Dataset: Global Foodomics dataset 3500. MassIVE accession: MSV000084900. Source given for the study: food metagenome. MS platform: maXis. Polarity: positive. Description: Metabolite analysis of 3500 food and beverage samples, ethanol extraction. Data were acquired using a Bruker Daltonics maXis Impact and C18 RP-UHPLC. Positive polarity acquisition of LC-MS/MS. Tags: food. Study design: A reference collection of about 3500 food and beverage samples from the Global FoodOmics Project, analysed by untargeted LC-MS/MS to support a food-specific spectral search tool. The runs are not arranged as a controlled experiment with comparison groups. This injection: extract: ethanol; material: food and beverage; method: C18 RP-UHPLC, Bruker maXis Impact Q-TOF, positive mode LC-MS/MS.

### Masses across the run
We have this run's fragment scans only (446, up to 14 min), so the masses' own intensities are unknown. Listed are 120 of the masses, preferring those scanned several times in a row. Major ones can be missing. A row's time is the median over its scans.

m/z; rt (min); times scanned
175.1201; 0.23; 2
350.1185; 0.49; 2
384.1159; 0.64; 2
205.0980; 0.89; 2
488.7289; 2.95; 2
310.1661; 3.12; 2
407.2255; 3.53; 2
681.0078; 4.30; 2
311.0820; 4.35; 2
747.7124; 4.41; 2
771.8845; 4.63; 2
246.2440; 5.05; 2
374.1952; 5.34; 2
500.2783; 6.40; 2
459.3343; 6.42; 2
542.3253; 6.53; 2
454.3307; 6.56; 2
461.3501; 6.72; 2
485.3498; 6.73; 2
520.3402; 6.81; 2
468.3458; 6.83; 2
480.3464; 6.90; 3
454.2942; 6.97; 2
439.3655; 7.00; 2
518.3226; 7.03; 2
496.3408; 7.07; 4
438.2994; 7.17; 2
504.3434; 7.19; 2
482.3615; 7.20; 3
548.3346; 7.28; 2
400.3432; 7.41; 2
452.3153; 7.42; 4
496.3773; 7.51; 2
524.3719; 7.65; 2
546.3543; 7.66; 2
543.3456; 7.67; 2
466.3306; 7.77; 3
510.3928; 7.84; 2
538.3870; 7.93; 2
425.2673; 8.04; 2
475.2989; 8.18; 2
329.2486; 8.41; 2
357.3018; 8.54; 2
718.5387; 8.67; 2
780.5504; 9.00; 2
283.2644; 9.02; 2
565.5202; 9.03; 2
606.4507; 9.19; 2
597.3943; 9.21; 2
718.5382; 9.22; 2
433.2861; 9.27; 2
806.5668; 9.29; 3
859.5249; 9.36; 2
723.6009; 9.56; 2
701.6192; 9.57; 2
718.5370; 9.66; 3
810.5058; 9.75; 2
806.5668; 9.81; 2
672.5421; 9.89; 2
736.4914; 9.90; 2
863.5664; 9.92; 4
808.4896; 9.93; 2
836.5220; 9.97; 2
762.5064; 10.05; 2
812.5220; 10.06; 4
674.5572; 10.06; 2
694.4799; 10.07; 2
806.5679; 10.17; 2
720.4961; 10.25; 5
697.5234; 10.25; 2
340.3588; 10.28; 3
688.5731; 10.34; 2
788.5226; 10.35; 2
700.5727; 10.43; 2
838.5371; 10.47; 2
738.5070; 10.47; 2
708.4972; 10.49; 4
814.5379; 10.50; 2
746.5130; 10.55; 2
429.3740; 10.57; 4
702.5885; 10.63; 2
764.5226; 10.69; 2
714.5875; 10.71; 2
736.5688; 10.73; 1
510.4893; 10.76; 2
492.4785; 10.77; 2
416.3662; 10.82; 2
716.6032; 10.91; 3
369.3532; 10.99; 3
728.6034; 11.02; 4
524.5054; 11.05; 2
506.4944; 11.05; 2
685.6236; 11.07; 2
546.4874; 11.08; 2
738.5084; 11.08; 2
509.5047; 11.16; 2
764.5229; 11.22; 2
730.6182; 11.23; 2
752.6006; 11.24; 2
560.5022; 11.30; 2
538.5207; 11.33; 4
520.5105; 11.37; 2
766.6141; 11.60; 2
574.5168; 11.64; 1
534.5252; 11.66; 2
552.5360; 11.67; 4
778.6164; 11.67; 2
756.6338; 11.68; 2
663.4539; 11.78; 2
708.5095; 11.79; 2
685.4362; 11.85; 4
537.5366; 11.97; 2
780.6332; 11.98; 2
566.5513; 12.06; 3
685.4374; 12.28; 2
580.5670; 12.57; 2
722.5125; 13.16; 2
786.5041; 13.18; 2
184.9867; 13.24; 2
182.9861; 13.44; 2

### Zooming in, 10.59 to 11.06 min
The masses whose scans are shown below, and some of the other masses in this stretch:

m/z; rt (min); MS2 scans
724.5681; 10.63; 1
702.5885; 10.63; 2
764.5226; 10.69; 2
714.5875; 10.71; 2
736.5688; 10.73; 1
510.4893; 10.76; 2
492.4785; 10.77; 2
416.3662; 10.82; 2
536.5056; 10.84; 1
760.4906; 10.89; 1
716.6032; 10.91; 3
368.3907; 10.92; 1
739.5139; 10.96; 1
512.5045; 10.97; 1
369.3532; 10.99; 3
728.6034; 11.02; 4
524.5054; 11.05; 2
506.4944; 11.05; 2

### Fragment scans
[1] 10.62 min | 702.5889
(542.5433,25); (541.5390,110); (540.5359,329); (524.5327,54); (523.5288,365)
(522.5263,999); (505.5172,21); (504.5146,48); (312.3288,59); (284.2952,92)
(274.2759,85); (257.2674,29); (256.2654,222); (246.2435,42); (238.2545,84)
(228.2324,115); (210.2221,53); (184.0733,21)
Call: Assigned product ions: 522.5263 C34H68NO2+, 274.2759 C16H36NO2+, 256.2654 C16H34NO+, 238.2545 C16H32N+. C40H80NO8+; most likely C40H79NO8 as [M+H]+. No structure assigned. Estimated probability 0.99. Likely class: Sphingolipids.

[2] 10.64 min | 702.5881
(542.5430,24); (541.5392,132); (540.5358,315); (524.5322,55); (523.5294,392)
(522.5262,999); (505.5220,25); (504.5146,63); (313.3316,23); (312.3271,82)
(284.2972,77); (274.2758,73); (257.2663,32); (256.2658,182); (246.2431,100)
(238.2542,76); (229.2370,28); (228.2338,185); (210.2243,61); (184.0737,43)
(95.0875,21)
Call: Assigned ions: 522.5262 C34H68NO2+, 312.3271 C20H42NO+, 284.2972 C18H38NO+, 256.2658 C16H34NO+, 238.2542 C16H32N+, 228.2338 C14H30NO+. C40H80NO8+; most likely C40H79NO8 as [M+H]+. No structure assigned. Estimated probability 0.99. Likely class: Sphingolipids.

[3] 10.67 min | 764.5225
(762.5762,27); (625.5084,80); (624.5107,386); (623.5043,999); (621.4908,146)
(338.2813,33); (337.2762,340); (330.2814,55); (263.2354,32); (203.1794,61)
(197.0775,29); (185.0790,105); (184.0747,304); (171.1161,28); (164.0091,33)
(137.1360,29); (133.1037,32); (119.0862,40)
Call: Mass differences fit C2H8NO4P to 623.5043. Fragment formulas: 337.2762 C21H37O3+, 330.2814 C22H36NO+, 184.0747 C5H15NO4P+. Ion formula C43H75NO8P+; adduct and structure open.

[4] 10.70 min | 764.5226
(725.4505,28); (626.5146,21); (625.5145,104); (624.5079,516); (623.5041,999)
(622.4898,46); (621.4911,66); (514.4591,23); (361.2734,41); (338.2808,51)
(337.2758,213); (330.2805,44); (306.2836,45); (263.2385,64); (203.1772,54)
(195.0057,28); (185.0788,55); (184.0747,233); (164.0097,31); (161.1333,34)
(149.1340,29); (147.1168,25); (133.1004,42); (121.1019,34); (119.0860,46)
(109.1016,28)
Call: Mass differences fit C2H8NO4P to 623.5041. Fragments: 337.2758 C21H37O3+, 263.2385 C18H31O+, 184.0747 C5H15NO4P+. Ion formula C43H75NO8P+; adduct and structure open. Estimated probability 1.00. Likely class: Glycerophospholipids.

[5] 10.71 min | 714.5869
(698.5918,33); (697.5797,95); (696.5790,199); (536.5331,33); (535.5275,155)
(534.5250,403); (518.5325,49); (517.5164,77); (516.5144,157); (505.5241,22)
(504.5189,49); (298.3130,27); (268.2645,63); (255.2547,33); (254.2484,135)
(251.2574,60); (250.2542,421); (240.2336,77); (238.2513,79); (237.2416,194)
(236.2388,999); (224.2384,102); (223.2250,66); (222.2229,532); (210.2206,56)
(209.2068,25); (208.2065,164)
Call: Mass differences fit H2O to 696.5790, C6H12O6 to 534.5250. Fragments: 250.2542 C17H32N+, 236.2388 C16H30N+, 222.2229 C15H28N+. Tentatively the lipid HexCer 35:1;O2 (C41H79NO8, [M+H]+). Estimated probability 0.52.

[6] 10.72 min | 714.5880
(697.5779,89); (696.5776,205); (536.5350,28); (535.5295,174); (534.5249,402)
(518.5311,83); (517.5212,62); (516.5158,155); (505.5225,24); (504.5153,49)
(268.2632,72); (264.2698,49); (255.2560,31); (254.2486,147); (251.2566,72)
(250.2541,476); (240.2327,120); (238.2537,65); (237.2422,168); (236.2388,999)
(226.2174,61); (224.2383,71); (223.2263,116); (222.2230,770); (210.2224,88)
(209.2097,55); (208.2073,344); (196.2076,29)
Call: Mass differences fit H2O to 696.5776, C6H12O6 to 534.5249. Peaks explained: 250.2541 C17H32N+, 236.2388 C16H30N+, 222.2230 C15H28N+, 208.2073 C14H26N+. Tentatively the lipid HexCer 35:1;O2 (C41H79NO8, [M+H]+). Estimated probability 0.52.

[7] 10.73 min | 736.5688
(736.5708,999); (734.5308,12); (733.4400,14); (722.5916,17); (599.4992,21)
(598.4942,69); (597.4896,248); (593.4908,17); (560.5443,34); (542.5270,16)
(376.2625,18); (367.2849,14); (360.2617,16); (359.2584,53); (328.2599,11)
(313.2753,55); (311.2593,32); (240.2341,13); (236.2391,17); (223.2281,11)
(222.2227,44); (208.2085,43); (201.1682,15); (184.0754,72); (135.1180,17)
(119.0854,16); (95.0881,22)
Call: Elutes with scan 5, and together they fit one molecule, C41H79NO8, as [M+H]+ there and [M+Na]+ here. Probably HexCer 35:1;O2, C41H79NO8, as [M+Na]+. This ion alone may not settle the call. Estimated probability 0.80.

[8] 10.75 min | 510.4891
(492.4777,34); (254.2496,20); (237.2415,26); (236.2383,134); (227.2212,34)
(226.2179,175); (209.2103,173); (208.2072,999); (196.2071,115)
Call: Assigned product ions: 236.2383 C16H30N+, 226.2179 C14H28NO+, 208.2072 C14H26N+, 196.2071 C13H26N+. Probably Cer 32:1;O2, C32H63NO3, as [M+H]+. Estimated probability 0.75.

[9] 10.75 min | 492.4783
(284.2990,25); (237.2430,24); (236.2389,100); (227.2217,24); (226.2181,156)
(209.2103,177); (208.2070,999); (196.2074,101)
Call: Appears at about the same time as scan 8, and the two masses fit one molecule, C32H63NO3, as [M+H]+ there and [M+H-H2O]+ here. Fragment formulas: 226.2181 C14H28NO+, 208.2070 C14H26N+, 196.2074 C13H26N+. Probably Cer 32:1;O2, C32H63NO3, as [M+H-H2O]+. Estimated probability 0.75.

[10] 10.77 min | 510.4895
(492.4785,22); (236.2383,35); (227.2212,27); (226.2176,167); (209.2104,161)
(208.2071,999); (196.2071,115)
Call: Peaks explained: 226.2176 C14H28NO+, 208.2071 C14H26N+. Probably Cer 32:1;O2, C32H63NO3, as [M+H]+. Estimated probability 0.75.

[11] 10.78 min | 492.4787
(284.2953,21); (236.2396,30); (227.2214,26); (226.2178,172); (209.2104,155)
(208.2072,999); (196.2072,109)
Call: Appears at about the same time as scan 8, and the two masses fit one molecule, C32H63NO3, as [M+H]+ there and [M+H-H2O]+ here. Assigned ions: 226.2178 C14H28NO+, 208.2072 C14H26N+, 196.2072 C13H26N+. Probably Cer 32:1;O2, C32H63NO3, as [M+H-H2O]+. Estimated probability 0.75.

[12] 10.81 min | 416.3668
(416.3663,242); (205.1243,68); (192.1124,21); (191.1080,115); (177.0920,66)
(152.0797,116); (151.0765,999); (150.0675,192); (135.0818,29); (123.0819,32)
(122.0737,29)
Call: Formula candidates: C24H51NO2P+, score 0.13.

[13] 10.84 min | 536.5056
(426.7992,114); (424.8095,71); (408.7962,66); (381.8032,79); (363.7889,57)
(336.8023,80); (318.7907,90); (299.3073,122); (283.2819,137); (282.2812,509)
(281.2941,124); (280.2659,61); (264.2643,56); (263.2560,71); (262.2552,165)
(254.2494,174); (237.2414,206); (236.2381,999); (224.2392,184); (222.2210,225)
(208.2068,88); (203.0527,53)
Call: Peaks explained: 282.2812 C18H36NO+, 236.2381 C16H30N+, 224.2392 C15H30N+. Tentatively the lipid Cer 34:2;O2 (C34H65NO3, [M+H]+). Estimated probability 0.56.

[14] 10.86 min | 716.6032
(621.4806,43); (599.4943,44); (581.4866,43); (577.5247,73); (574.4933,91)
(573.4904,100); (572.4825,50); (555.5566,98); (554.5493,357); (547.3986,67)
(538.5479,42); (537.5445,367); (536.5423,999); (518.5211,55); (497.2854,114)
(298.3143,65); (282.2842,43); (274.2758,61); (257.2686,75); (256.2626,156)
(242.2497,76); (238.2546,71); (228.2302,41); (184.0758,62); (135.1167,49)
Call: Mass differences fit C6H12O6 to 536.5423. Fragments: 555.5566 C39H71O+, 536.5423 C35H70NO2+, 242.2497 C15H32NO+, 238.2546 C16H32N+. Tentatively the lipid HexCer 35:0;O2 (C41H81NO8, [M+H]+). Estimated probability 0.62.

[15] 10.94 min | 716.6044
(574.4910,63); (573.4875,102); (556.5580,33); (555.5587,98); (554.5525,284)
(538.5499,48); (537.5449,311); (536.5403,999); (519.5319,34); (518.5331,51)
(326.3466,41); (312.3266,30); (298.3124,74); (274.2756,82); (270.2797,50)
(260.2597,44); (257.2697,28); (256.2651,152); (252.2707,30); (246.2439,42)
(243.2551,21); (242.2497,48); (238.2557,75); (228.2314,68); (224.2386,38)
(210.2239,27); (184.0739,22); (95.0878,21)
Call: Mass differences fit C6H10O5 to 554.5525, C6H12O6 to 536.5403. Assigned product ions: 554.5525 C35H72NO3+, 518.5331 C35H68NO+, 298.3124 C19H40NO+, 274.2756 C16H36NO2+, 256.2651 C16H34NO+, 238.2557 C16H32N+. Ion formula C41H82NO8+; adduct and structure open.

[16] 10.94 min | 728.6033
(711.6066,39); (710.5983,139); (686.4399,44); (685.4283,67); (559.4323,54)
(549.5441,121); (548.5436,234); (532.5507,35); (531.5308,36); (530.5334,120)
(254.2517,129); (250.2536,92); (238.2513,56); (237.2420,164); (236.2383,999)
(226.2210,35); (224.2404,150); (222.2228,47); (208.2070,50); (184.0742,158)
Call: Mass differences fit H2O to 710.5983, C6H12O6 to 548.5436. Fragment formulas: 710.5983 C42H80NO7+, 548.5436 C36H70NO2+, 236.2383 C16H30N+. Probably HexCer 36:1;O2, C42H81NO8, as [M+H]+. Estimated probability 0.77.

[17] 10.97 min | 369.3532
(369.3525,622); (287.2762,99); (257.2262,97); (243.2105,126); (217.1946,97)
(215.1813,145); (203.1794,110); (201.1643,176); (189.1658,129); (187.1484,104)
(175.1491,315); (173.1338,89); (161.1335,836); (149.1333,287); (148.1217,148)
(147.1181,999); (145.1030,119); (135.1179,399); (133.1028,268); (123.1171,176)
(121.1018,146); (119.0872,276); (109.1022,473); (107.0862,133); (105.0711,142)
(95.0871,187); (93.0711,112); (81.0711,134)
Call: Assigned product ions: 175.1491 C13H19+, 161.1335 C12H17+, 149.1333 C11H17+, 147.1181 C11H15+, 135.1179 C10H15+, 109.1022 C8H13+. Ion formula C27H45+; adduct and structure open. Estimated probability 1.00. Likely class: Steroids and steroid derivatives.

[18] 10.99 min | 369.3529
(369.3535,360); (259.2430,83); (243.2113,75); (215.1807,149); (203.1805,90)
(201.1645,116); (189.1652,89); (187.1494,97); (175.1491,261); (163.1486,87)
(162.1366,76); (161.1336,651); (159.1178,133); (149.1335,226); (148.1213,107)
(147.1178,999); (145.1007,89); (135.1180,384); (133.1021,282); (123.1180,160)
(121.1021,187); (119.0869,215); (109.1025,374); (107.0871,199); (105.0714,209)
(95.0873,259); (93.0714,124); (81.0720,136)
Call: Peaks explained: 161.1336 C12H17+, 147.1178 C11H15+, 135.1180 C10H15+, 109.1025 C8H13+. Ion formula C27H45+; adduct and structure open. Estimated probability 1.00. Likely class: Steroids and steroid derivatives.

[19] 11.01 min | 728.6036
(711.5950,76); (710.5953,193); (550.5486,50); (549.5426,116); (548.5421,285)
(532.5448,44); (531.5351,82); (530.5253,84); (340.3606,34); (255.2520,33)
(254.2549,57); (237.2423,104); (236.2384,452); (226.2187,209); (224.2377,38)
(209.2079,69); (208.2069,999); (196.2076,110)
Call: Mass differences fit H2O to 710.5953, C6H12O6 to 548.5421. Peaks explained: 236.2384 C16H30N+, 208.2069 C14H26N+. Probably HexCer 36:1;O2, C42H81NO8, as [M+H]+. Estimated probability 0.75.

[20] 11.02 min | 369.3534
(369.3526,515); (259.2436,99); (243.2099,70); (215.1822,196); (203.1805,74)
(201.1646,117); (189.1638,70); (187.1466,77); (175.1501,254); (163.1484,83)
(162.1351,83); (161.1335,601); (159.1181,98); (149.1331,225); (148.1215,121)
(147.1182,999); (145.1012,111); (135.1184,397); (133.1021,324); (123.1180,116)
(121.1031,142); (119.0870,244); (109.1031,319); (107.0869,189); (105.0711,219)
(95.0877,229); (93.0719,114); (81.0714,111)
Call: Peaks explained: 161.1335 C12H17+, 147.1182 C11H15+, 135.1184 C10H15+. Ion formula C27H45+; adduct and structure open. Estimated probability 1.00. Likely class: Steroids and steroid derivatives.

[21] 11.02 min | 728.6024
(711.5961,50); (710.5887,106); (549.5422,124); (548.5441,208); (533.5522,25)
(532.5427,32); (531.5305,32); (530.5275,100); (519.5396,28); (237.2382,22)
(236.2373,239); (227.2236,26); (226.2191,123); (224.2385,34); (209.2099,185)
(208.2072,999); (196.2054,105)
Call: Tentatively the lipid HexCer 36:1;O2 (C42H81NO8, [M+H]+). This scan alone may not settle the call. Estimated probability 0.52.

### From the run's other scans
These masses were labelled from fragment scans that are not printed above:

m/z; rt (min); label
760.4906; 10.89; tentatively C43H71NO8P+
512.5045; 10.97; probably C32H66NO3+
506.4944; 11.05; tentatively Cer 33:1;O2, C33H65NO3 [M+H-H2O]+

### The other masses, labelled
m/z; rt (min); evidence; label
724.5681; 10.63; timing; probably [M+Na]+ of the molecule that gives 702.5885 (C40H79NO8)
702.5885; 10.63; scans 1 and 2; probably C40H79NO8 [M+H]+
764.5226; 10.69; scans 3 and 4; probably C43H75NO8P+
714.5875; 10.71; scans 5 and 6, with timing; probably [M+H]+ of the molecule that gives 736.5688 (likely HexCer 35:1;O2)
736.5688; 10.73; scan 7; likely HexCer 35:1;O2, C41H79NO8 [M+Na]+
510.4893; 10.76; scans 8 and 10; likely Cer 32:1;O2, C32H63NO3 [M+H]+
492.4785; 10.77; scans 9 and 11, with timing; probably [M+H-H2O]+ of the molecule that gives 510.4893 (likely Cer 32:1;O2)
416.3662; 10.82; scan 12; unknown
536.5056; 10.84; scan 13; tentatively Cer 34:2;O2, C34H65NO3 [M+H]+
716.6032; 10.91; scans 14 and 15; tentatively HexCer 35:0;O2, C41H81NO8 [M+H]+
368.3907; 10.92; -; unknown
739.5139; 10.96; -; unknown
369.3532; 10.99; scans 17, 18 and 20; C27H45+
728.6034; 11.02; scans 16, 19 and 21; likely HexCer 36:1;O2, C42H81NO8 [M+H]+
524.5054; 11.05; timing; probably [M+H]+ of the molecule that gives 506.4944 (tentatively Cer 33:1;O2)

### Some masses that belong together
- At 10.63 min, 2 masses probably come from one molecule, C40H79NO8: 702.5885 [M+H]+ and 724.5681 [M+Na]+.
- At 10.73 min, 2 masses probably come from one molecule, likely HexCer 35:1;O2 (C41H79NO8): 736.5688 [M+Na]+ and 714.5875 [M+H]+.
- At 10.76 min, 2 masses probably come from one molecule, likely Cer 32:1;O2 (C32H63NO3): 510.4893 [M+H]+ and 492.4785 [M+H-H2O]+.
- At 11.05 min, 2 masses probably come from one molecule, tentatively Cer 33:1;O2 (C33H65NO3): 506.4944 [M+H-H2O]+ and 524.5054 [M+H]+.